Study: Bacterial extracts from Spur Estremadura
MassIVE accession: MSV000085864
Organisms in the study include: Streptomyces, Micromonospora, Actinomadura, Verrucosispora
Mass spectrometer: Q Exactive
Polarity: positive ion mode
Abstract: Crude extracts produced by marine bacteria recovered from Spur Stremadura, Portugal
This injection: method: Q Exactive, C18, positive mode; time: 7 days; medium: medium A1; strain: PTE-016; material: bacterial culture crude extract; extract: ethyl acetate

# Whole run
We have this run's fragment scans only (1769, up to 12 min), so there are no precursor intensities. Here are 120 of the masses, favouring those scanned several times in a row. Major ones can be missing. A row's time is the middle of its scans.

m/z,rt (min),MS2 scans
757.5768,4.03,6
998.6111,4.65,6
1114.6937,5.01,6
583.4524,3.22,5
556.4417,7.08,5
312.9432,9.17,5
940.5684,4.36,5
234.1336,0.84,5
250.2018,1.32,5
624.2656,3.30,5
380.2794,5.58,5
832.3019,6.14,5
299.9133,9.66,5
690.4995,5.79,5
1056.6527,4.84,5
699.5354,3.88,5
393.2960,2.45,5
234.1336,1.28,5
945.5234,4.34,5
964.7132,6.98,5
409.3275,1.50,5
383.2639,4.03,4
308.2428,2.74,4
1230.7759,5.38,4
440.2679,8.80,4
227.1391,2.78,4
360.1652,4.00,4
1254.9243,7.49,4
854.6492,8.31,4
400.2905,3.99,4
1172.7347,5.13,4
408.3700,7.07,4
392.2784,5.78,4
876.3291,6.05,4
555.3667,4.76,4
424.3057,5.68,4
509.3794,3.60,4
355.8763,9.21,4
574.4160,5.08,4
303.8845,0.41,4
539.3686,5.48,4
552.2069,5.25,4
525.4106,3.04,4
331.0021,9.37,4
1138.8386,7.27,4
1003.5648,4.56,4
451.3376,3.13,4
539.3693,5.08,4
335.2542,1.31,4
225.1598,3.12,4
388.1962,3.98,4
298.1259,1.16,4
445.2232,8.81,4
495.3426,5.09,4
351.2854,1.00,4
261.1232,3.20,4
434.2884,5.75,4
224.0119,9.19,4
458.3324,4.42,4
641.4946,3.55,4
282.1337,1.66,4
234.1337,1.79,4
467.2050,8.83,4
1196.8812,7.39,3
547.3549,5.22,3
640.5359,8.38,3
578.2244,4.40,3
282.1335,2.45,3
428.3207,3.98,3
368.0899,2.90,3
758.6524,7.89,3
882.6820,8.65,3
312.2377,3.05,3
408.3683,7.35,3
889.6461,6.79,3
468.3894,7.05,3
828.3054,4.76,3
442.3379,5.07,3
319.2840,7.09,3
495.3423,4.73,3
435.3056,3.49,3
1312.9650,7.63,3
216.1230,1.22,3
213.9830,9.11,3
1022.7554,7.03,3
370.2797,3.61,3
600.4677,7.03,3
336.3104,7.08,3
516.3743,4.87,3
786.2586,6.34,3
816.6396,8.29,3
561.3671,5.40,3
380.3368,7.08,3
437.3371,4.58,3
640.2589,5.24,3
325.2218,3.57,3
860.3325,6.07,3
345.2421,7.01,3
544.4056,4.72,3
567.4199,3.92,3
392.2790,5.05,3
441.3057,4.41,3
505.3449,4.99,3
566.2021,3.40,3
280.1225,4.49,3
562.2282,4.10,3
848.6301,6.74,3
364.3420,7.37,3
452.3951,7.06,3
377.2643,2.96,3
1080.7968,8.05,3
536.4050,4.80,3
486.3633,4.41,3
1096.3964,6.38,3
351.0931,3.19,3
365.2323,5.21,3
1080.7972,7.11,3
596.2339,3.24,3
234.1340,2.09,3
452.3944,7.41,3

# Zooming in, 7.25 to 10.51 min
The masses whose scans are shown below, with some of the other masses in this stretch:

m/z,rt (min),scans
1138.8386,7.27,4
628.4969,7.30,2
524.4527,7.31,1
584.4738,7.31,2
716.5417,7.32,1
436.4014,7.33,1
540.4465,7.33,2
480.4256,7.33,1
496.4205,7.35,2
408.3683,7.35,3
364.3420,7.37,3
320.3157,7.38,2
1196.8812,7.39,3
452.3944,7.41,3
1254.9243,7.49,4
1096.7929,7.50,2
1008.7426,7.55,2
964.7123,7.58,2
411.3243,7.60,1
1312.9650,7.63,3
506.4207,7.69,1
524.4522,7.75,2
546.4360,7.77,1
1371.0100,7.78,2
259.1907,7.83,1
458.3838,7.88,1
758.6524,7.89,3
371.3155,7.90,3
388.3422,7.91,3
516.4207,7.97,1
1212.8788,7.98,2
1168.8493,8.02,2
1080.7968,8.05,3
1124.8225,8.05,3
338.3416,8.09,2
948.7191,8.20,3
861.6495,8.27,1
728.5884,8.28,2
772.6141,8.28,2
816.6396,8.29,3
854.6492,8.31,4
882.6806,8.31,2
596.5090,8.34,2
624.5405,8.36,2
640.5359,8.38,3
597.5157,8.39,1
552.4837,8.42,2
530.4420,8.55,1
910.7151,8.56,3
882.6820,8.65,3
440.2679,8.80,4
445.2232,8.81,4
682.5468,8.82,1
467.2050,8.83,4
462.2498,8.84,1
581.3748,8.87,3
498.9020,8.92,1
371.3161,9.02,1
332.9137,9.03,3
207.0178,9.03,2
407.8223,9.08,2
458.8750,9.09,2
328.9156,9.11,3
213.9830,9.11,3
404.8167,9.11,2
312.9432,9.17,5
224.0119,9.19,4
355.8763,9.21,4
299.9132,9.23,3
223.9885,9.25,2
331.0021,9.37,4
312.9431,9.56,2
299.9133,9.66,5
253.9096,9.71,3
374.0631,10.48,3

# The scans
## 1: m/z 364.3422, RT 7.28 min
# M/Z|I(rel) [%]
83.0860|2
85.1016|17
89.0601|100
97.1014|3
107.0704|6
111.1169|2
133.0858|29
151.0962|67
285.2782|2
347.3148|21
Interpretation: Losses from the precursor: NH3 to 347.3148. Tentatively 2-[2-(2-tetradecoxyethoxy)ethoxy]ethanol, CCCCCCCCCCCCCCOCCOCCOCCO or a related isomer (C20H42O4, [M+NH4]+). Confidence 0.61. Likely class: Organooxygen compounds.

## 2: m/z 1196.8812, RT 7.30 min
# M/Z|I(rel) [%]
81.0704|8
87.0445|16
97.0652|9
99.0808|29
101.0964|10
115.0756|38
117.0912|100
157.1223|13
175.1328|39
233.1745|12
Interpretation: [M+NH4]+ of C60H122O21; best candidate, uncertain: CC(O)COC(C)COC(C)COC(C)COC(C)COC(C)COC(C)COC(C)COC(C)COC(C)COC(C)COC(C)COC(C)COC(C)COC(C)COC(C)COC(C)COC(C)COC(C)COC(C)CO. Confidence 0.66.
Possible structures for C60H122O21 [M+NH4]+ (probability): CC(O)COC(C)COC(C)COC(C)COC(C)COC(C)COC(C)COC(C)COC(C)COC(C)COC(C)COC(C)COC(C)COC(C)COC(C)COC(C)COC(C)COC(C)COC(C)COC(C)CO, p=66%; none of these, p=34%

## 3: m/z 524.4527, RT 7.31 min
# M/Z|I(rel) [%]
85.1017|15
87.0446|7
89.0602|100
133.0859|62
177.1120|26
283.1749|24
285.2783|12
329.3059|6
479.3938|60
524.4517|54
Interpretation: Losses from the precursor: C2H7N to 479.3938. Tentatively CCCCCCCCCCCCCCCCOCCOCCOCCOCCOCCOCCO or a related isomer (C28H58O7, [M+NH4]+). Confidence 0.50.

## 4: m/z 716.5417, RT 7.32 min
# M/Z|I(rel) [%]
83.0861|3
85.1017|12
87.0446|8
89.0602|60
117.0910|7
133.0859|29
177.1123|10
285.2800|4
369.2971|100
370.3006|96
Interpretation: Small ions: 133.0859 C6H13O3+, 117.0910 C6H13O2+, 89.0602 C4H9O2+, 87.0446 C4H7O2+, 85.1017 C6H13+. Often a marker: 133.0859 (polyethylene glycol unit), 89.0602 (polyethylene glycol unit); isomers are possible.

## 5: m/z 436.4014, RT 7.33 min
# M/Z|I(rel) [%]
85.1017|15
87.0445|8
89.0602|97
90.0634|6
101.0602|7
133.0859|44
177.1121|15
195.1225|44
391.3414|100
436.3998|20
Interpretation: C24H54NO5+; most likely C24H50O5 as [M+NH4]+. No structure assigned. Confidence 0.82.
Possible structures for C24H50O5 [M+NH4]+ (probability): 2-[2-[2-(2-hexadecoxyethoxy)ethoxy]ethoxy]ethanol, CCCCCCCCCCCCCCCCOCCOCCOCCOCCO, p=50%; none of these, p=50%

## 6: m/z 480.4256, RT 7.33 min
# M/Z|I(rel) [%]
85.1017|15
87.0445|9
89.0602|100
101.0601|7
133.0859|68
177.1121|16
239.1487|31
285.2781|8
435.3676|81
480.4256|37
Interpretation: Losses from the precursor: C2H7N to 435.3676. Tentatively 2-[2-[2-[2-(2-hexadecoxyethoxy)ethoxy]ethoxy]ethoxy]ethanol, CCCCCCCCCCCCCCCCOCCOCCOCCOCCOCCO or a related isomer (C26H54O6, [M+NH4]+). Confidence 0.57.

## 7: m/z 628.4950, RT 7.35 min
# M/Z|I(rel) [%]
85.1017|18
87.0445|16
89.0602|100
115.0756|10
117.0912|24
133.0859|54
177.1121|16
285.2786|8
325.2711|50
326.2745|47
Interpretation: Small ions: 133.0859 C6H13O3+, 117.0912 C6H13O2+, 89.0602 C4H9O2+, 87.0445 C4H7O2+, 85.1017 C6H13+. Often a marker: 133.0859 (polyethylene glycol unit), 89.0602 (polyethylene glycol unit); isomers are possible.

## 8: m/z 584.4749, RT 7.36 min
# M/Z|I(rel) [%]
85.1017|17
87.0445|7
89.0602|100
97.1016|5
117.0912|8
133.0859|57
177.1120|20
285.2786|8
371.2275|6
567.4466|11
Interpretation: Assigned ions: 133.0859 C6H13O3+, 89.0602 C4H9O2+. Tentatively CCCCCCCCCCCCCCOCCOCCOCCOCCOCCOCCOCCOCCO or a related isomer (C30H62O9, [M+NH4]+). Confidence 0.65. Likely class: Organooxygen compounds.

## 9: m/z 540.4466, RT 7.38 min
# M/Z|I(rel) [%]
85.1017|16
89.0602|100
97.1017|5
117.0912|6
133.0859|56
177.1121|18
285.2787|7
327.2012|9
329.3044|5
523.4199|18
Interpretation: Losses from the precursor: NH3 to 523.4199. Tentatively CCCCCCCCCCCCCCOCCOCCOCCOCCOCCOCCOCCO or a related isomer (C28H58O8, [M+NH4]+). Confidence 0.53. Likely class: Organooxygen compounds.

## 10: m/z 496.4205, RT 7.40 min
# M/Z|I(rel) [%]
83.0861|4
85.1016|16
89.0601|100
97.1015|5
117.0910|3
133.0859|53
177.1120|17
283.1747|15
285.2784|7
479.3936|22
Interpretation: Losses from the precursor: NH3 to 479.3936. Peaks explained: 479.3936 C26H55O7+, 283.1747 C12H27O7+, 97.1015 C7H13+, 85.1016 C6H13+. Tentatively 3,6,9,12,15,18-Hexaoxadotriacontan-1-ol, CCCCCCCCCCCCCCOCCOCCOCCOCCOCCOCCO or a related isomer (C26H54O7, [M+NH4]+). Confidence 0.59. Likely class: Organooxygen compounds.

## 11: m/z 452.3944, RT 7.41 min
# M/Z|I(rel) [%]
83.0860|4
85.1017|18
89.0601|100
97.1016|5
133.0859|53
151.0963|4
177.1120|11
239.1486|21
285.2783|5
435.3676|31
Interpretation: Losses from the precursor: NH3 to 435.3676. Tentatively CCCCCCCCCCCCCCOCCOCCOCCOCCOCCO or a related isomer (C24H50O6, [M+NH4]+). Confidence 0.54. Likely class: Organooxygen compounds.

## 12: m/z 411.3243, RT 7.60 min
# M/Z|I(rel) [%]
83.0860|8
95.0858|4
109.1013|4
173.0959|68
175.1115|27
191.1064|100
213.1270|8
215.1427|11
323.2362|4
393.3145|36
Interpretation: Assigned product ions: 191.1064 C12H15O2+, 173.0959 C12H13O+. Composition C28H43O2+; not identified further. Confidence 1.00. Likely class: Steroids and steroid derivatives.

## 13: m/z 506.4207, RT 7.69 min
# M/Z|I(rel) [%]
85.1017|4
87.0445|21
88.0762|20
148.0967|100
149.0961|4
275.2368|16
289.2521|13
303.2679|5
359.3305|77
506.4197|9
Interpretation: Level 4: C31H56NO4+.

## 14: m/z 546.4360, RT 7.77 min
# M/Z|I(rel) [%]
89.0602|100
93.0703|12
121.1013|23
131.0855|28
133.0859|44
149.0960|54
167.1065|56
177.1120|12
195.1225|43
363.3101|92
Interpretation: Fragment formulas: 363.3101 C20H43O5+, 195.1225 C8H19O5+, 167.1065 C10H15O2+, 149.0960 C10H13O+, 131.0855 C10H11+, 121.1013 C9H13+. Best ion formula, uncertain: C30H60NO7+. Confidence 0.85.

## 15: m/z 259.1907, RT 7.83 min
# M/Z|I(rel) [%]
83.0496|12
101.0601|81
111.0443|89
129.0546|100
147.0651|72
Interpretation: Fragment formulas: 147.0651 C6H11O4+, 129.0546 C6H9O3+, 111.0443 C6H7O2+, 101.0601 C5H9O2+. Composition C14H27O4+; not identified further. Confidence 1.00. Likely class: Fatty Acyls.

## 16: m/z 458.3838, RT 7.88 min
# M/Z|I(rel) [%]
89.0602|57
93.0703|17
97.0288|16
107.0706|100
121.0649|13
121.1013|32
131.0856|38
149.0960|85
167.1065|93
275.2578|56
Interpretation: Composition C26H52NO5+; not identified further. Confidence 0.99.

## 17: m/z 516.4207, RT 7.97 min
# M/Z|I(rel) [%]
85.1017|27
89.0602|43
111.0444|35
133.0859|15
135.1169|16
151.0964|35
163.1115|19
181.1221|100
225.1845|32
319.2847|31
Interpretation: Small ions: 163.1115 C11H15O+, 151.0964 C6H15O4+, 111.0444 C6H7O2+, 89.0602 C4H9O2+, 85.1017 C6H13+. Often a marker: 89.0602 (polyethylene glycol unit); isomers are possible.

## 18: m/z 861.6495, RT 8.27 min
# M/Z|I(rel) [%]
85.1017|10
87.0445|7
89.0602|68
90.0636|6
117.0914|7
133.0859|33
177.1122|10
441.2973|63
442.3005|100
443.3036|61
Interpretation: Small ions: 133.0859 C6H13O3+, 117.0914 C6H13O2+, 89.0602 C4H9O2+, 87.0445 C4H7O2+, 85.1017 C6H13+. Often a marker: 133.0859 (polyethylene glycol unit), 89.0602 (polyethylene glycol unit); isomers are possible.

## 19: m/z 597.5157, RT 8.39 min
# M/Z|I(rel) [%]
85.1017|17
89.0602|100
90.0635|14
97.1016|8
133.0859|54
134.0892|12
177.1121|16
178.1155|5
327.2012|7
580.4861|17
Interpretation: Small ions: 133.0859 C6H13O3+, 97.1016 C7H13+, 89.0602 C4H9O2+, 85.1017 C6H13+. Often a marker: 133.0859 (polyethylene glycol unit), 89.0602 (polyethylene glycol unit); isomers are possible.

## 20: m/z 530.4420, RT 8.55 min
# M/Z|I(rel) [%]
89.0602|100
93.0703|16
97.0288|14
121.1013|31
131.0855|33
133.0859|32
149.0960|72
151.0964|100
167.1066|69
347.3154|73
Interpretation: C30H60NO6+; most likely C30H56O6 as [M+NH4]+. No structure assigned. Confidence 0.79.

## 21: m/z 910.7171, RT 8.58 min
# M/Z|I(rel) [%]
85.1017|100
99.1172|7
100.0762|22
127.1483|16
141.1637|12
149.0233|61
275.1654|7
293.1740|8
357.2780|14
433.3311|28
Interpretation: Small ions: 141.1637 C10H21+, 127.1483 C9H19+, 100.0762 C5H10NO+, 99.1172 C7H15+, 85.1017 C6H13+.

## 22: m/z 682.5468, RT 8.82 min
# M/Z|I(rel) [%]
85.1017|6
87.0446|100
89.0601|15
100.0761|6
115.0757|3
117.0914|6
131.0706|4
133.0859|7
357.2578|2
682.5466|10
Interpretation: Fragment formulas: 131.0706 C6H11O3+, 117.0914 C6H13O2+, 87.0446 C4H7O2+, 85.1017 C6H13+. C36H76NO10+; most likely C36H72O10 as [M+NH4]+. No structure assigned. Confidence 0.96. Likely class: Carboxylic acids and derivatives.
Possible structures for C36H72O10 [M+NH4]+ (probability): CCCCCCCCCCCCCCCCCCOCCOCCOCCOCCOCCOCCOCCOCCOC(C)=O, p=43%; none of these, p=57%

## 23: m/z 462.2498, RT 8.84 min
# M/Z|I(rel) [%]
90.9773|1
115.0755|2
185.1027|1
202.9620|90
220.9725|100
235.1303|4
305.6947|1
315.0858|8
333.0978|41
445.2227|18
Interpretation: Composition C20H41NNaO7S+; not identified further. This ion alone may not settle the call. Confidence 0.90.

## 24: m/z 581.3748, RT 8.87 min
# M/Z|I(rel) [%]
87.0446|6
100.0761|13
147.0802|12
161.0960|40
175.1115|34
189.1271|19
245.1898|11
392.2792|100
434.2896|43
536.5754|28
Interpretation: Small ions: 100.0761 C5H10NO+, 87.0446 C4H7O2+.

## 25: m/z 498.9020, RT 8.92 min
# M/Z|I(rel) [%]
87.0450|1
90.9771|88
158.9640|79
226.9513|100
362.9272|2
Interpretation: Reads as salt cluster ion. Confidence 0.96.

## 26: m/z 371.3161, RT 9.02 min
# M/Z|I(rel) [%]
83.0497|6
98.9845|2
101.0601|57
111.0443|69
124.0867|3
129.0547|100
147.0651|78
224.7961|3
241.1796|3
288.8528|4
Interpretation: C22H43O4+; most likely C22H42O4 as [M+H]+. No structure assigned. Confidence 0.98. Likely class: Fatty Acyls.

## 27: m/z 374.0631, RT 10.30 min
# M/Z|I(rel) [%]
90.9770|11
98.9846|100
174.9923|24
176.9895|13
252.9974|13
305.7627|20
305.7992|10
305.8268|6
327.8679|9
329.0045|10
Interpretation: Ranked ion formulas (unconfirmed): C14H17NO9P+ 0.67. The first would be C14H16NO9P as [M+H]+.

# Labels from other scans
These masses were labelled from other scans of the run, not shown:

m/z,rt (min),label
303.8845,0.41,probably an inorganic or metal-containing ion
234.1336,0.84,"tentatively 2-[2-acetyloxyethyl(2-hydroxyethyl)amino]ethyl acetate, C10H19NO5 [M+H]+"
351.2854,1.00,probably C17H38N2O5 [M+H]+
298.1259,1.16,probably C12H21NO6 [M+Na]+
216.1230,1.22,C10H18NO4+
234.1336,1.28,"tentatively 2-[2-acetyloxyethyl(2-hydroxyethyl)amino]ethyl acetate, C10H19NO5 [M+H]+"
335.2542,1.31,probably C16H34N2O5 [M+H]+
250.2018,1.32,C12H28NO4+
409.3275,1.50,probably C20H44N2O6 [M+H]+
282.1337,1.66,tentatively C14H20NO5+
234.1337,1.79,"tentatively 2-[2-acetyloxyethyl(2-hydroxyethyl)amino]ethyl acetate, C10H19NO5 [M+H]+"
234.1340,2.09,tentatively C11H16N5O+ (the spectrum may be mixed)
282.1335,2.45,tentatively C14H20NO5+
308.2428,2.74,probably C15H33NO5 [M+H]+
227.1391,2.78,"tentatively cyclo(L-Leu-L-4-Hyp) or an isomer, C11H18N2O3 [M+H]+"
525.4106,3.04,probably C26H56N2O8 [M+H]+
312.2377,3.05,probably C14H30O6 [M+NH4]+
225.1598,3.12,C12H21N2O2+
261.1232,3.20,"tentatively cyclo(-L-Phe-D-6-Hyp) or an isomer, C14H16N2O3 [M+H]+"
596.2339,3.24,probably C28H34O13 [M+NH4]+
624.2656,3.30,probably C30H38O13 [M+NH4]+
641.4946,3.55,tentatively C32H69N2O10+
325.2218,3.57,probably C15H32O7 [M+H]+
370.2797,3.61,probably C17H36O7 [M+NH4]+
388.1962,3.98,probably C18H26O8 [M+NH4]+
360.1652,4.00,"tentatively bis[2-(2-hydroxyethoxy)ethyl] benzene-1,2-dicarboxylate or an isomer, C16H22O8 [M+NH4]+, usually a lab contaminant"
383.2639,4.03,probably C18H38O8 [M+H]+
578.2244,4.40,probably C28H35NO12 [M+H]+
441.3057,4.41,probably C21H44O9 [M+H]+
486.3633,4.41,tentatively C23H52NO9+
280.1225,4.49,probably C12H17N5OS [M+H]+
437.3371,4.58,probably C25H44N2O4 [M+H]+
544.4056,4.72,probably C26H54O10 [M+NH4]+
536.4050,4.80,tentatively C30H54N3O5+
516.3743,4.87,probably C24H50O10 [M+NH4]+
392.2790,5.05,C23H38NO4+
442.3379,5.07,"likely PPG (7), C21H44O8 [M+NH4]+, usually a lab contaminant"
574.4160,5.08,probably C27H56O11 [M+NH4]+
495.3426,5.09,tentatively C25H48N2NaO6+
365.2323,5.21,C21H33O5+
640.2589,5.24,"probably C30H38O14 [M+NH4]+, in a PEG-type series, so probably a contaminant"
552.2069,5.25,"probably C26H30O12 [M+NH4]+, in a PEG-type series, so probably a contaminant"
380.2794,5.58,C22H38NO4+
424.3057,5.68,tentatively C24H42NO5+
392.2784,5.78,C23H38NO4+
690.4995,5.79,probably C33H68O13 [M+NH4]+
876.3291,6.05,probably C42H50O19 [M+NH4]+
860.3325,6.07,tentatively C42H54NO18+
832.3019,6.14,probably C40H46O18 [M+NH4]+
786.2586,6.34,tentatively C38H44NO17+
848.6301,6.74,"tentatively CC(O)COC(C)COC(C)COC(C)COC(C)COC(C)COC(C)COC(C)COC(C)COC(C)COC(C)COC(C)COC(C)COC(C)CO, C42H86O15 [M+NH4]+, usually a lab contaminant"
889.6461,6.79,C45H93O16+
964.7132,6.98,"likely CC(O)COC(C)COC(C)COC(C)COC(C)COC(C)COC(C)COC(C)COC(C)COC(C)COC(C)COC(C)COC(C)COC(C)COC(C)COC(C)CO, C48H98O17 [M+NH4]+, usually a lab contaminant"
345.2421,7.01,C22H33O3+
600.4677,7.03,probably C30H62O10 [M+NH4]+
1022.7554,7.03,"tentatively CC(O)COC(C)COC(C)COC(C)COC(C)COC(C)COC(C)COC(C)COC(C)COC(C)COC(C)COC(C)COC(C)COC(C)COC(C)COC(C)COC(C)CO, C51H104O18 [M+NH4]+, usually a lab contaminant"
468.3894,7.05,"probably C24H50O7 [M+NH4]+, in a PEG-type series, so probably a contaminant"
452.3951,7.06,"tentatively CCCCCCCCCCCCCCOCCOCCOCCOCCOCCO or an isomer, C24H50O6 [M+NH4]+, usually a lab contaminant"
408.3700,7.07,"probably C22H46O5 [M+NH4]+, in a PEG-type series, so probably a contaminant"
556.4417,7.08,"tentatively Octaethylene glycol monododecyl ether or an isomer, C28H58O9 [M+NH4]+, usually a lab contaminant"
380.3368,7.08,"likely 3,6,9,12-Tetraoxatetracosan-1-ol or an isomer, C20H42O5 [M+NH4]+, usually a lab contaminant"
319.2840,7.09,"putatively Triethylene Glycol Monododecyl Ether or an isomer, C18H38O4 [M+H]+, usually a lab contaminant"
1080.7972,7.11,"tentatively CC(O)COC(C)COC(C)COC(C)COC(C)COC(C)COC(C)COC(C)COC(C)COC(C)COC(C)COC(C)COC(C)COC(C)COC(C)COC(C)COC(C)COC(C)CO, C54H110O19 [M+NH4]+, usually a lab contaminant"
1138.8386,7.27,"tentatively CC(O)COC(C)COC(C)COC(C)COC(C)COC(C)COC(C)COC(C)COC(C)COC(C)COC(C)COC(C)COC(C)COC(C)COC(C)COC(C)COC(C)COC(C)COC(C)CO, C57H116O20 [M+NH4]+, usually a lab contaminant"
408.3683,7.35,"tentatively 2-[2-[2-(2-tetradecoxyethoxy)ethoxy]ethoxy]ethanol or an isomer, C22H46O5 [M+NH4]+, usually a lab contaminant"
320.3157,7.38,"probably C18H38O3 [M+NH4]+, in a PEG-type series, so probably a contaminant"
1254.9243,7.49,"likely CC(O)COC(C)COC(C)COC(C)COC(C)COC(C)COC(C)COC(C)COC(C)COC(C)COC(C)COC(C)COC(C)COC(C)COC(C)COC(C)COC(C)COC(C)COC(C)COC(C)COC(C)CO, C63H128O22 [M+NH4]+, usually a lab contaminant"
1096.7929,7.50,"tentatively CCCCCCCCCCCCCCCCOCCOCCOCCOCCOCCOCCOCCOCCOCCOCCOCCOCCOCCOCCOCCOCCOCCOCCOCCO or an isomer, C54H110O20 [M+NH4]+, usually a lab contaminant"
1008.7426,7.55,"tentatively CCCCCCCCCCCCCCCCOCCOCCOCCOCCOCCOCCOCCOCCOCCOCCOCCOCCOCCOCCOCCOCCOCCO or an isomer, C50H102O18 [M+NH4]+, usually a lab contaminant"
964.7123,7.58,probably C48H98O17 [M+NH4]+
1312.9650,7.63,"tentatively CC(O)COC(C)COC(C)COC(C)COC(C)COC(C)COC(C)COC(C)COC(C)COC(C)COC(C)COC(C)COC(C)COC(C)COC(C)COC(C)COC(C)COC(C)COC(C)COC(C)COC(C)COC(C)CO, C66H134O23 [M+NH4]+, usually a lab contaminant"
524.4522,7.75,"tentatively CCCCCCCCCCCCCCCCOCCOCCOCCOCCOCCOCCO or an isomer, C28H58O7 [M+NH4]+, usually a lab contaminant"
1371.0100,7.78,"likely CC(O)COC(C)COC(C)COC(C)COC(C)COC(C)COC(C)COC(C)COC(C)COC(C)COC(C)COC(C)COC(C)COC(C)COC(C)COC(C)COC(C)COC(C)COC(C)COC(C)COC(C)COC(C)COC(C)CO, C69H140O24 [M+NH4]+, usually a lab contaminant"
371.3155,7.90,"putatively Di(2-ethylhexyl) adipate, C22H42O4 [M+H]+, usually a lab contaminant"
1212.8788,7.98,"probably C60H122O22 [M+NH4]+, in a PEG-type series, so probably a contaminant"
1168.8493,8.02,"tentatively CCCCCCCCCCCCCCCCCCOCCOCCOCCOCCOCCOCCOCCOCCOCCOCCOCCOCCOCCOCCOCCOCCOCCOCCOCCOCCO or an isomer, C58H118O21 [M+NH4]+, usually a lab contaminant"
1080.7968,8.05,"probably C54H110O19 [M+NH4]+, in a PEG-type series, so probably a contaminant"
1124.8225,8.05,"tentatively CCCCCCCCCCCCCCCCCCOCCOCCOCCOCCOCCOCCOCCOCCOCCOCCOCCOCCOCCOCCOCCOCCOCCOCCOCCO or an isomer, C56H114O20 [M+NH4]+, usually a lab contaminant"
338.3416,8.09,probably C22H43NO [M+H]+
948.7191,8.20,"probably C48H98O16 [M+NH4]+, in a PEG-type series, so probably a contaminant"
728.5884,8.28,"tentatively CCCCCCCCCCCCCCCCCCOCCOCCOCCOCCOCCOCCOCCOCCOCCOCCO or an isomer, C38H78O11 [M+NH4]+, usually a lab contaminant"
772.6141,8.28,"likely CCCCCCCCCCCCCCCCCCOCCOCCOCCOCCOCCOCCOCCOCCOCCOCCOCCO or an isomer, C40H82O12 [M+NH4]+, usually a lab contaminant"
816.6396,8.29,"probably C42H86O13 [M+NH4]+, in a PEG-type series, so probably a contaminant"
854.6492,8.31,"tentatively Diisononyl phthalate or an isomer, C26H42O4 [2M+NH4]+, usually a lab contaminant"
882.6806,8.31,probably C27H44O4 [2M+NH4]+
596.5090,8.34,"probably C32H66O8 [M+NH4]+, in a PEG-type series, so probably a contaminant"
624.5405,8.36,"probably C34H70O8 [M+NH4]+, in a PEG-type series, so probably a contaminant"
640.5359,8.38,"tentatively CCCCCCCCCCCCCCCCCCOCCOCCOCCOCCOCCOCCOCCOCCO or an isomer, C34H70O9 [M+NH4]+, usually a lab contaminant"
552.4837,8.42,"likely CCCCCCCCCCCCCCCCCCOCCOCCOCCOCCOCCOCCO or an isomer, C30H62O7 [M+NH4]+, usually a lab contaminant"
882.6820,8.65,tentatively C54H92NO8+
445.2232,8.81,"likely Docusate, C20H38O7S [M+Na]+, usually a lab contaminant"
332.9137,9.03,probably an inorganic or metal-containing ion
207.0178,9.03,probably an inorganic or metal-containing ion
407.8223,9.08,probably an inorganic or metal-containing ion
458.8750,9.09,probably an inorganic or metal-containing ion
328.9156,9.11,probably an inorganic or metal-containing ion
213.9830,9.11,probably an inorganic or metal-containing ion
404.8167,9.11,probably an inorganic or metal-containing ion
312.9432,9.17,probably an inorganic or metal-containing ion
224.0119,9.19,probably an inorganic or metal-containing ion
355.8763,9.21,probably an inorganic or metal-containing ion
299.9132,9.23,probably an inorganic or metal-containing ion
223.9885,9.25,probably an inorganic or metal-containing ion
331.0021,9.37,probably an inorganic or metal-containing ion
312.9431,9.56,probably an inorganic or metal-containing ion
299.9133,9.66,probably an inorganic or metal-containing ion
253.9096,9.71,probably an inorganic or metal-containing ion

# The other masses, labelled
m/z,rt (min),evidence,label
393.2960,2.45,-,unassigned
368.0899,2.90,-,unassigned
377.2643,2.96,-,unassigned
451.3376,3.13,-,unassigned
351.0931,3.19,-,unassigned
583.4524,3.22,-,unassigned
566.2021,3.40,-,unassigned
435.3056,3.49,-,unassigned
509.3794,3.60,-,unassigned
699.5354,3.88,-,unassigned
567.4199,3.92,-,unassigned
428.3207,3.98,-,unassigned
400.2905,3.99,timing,probably [M+NH4]+ of the molecule that gives 383.2639 (C18H38O8)
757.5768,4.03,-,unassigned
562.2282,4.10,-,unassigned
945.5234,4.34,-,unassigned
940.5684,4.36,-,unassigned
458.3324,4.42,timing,probably [M+NH4]+ of the molecule that gives 441.3057 (C21H44O9)
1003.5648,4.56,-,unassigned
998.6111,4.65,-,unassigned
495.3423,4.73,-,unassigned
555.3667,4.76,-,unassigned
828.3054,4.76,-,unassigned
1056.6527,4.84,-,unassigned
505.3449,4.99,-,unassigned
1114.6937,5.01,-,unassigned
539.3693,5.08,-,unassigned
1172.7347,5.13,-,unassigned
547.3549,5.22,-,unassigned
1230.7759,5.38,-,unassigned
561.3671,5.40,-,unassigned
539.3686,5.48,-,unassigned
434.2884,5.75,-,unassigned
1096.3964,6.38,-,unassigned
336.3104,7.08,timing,"probably [M+NH4]+ of the molecule that gives 319.2840 (putatively Triethylene Glycol Monododecyl Ether or an isomer), usually a lab contaminant"
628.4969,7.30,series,"probably a PEG-type polymer or detergent, in a series with steps of C2H4O"
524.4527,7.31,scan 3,"tentatively CCCCCCCCCCCCCCCCOCCOCCOCCOCCOCCOCCO or an isomer, C28H58O7 [M+NH4]+, usually a lab contaminant"
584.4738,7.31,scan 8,"tentatively CCCCCCCCCCCCCCOCCOCCOCCOCCOCCOCCOCCOCCO or an isomer, C30H62O9 [M+NH4]+, usually a lab contaminant"
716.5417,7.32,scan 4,unassigned
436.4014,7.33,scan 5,probably C24H50O5 [M+NH4]+
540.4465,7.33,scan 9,"tentatively CCCCCCCCCCCCCCOCCOCCOCCOCCOCCOCCOCCO or an isomer, C28H58O8 [M+NH4]+, usually a lab contaminant"
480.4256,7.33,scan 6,"tentatively 2-[2-[2-[2-(2-hexadecoxyethoxy)ethoxy]ethoxy]ethoxy]ethanol or an isomer, C26H54O6 [M+NH4]+, usually a lab contaminant"
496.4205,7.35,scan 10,"tentatively 3,6,9,12,15,18-Hexaoxadotriacontan-1-ol or an isomer, C26H54O7 [M+NH4]+, usually a lab contaminant"
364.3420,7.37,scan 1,"tentatively 2-[2-(2-tetradecoxyethoxy)ethoxy]ethanol or an isomer, C20H42O4 [M+NH4]+, usually a lab contaminant"
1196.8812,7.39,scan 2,"tentatively CC(O)COC(C)COC(C)COC(C)COC(C)COC(C)COC(C)COC(C)COC(C)COC(C)COC(C)COC(C)COC(C)COC(C)COC(C)COC(C)COC(C)COC(C)COC(C)COC(C)CO, C60H122O21 [M+NH4]+, usually a lab contaminant"
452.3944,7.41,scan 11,"tentatively CCCCCCCCCCCCCCOCCOCCOCCOCCOCCO or an isomer, C24H50O6 [M+NH4]+, usually a lab contaminant"
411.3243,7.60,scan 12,C28H43O2+
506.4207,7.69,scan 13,C31H56NO4+
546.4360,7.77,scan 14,tentatively C30H60NO7+
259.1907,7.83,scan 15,C14H27O4+
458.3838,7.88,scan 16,C26H52NO5+
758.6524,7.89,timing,"probably [2M+NH4]+ of the molecule that gives 371.3155 (putatively Di(2-ethylhexyl) adipate), usually a lab contaminant"
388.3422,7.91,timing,"probably [M+NH4]+ of the molecule that gives 371.3155 (putatively Di(2-ethylhexyl) adipate), usually a lab contaminant"
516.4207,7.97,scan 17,unassigned
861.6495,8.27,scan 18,unassigned
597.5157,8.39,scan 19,unassigned
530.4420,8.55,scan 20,probably C30H56O6 [M+NH4]+
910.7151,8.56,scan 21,unassigned
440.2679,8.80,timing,"probably [M+NH4]+ of the molecule that gives 445.2232 (likely Docusate), usually a lab contaminant"
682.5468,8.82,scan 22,probably C36H72O10 [M+NH4]+
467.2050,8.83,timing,"probably [M+2Na-H]+ of the molecule that gives 445.2232 (likely Docusate), usually a lab contaminant"
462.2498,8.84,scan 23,probably C20H41NNaO7S+
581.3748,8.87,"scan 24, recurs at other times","unassigned (perhaps background, or a peak's tail)"
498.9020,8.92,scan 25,probably a salt cluster ion
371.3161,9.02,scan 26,probably C22H42O4 [M+H]+
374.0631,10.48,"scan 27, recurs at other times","unassigned (perhaps background, or a peak's tail)"

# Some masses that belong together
- At 4.03 min, 2 masses probably come from one molecule, C18H38O8: 383.2639 [M+H]+ and 400.2905 [M+NH4]+.
- At 4.41 min, 2 masses probably come from one molecule, C21H44O9: 441.3057 [M+H]+ and 458.3324 [M+NH4]+.
- At 7.09 min, 2 masses probably come from one molecule, putatively Triethylene Glycol Monododecyl Ether or an isomer (C18H38O4), usually a lab contaminant: 319.2840 [M+H]+ and 336.3104 [M+NH4]+.
- At 7.90 min, 3 masses probably come from one molecule, putatively Di(2-ethylhexyl) adipate (C22H42O4), usually a lab contaminant: 371.3155 [M+H]+, 388.3422 [M+NH4]+ and 758.6524 [2M+NH4]+.
- At 8.81 min, 3 masses probably come from one molecule, likely Docusate (C20H38O7S), usually a lab contaminant: 445.2232 [M+Na]+, 440.2679 [M+NH4]+ and 467.2050 [M+2Na-H]+.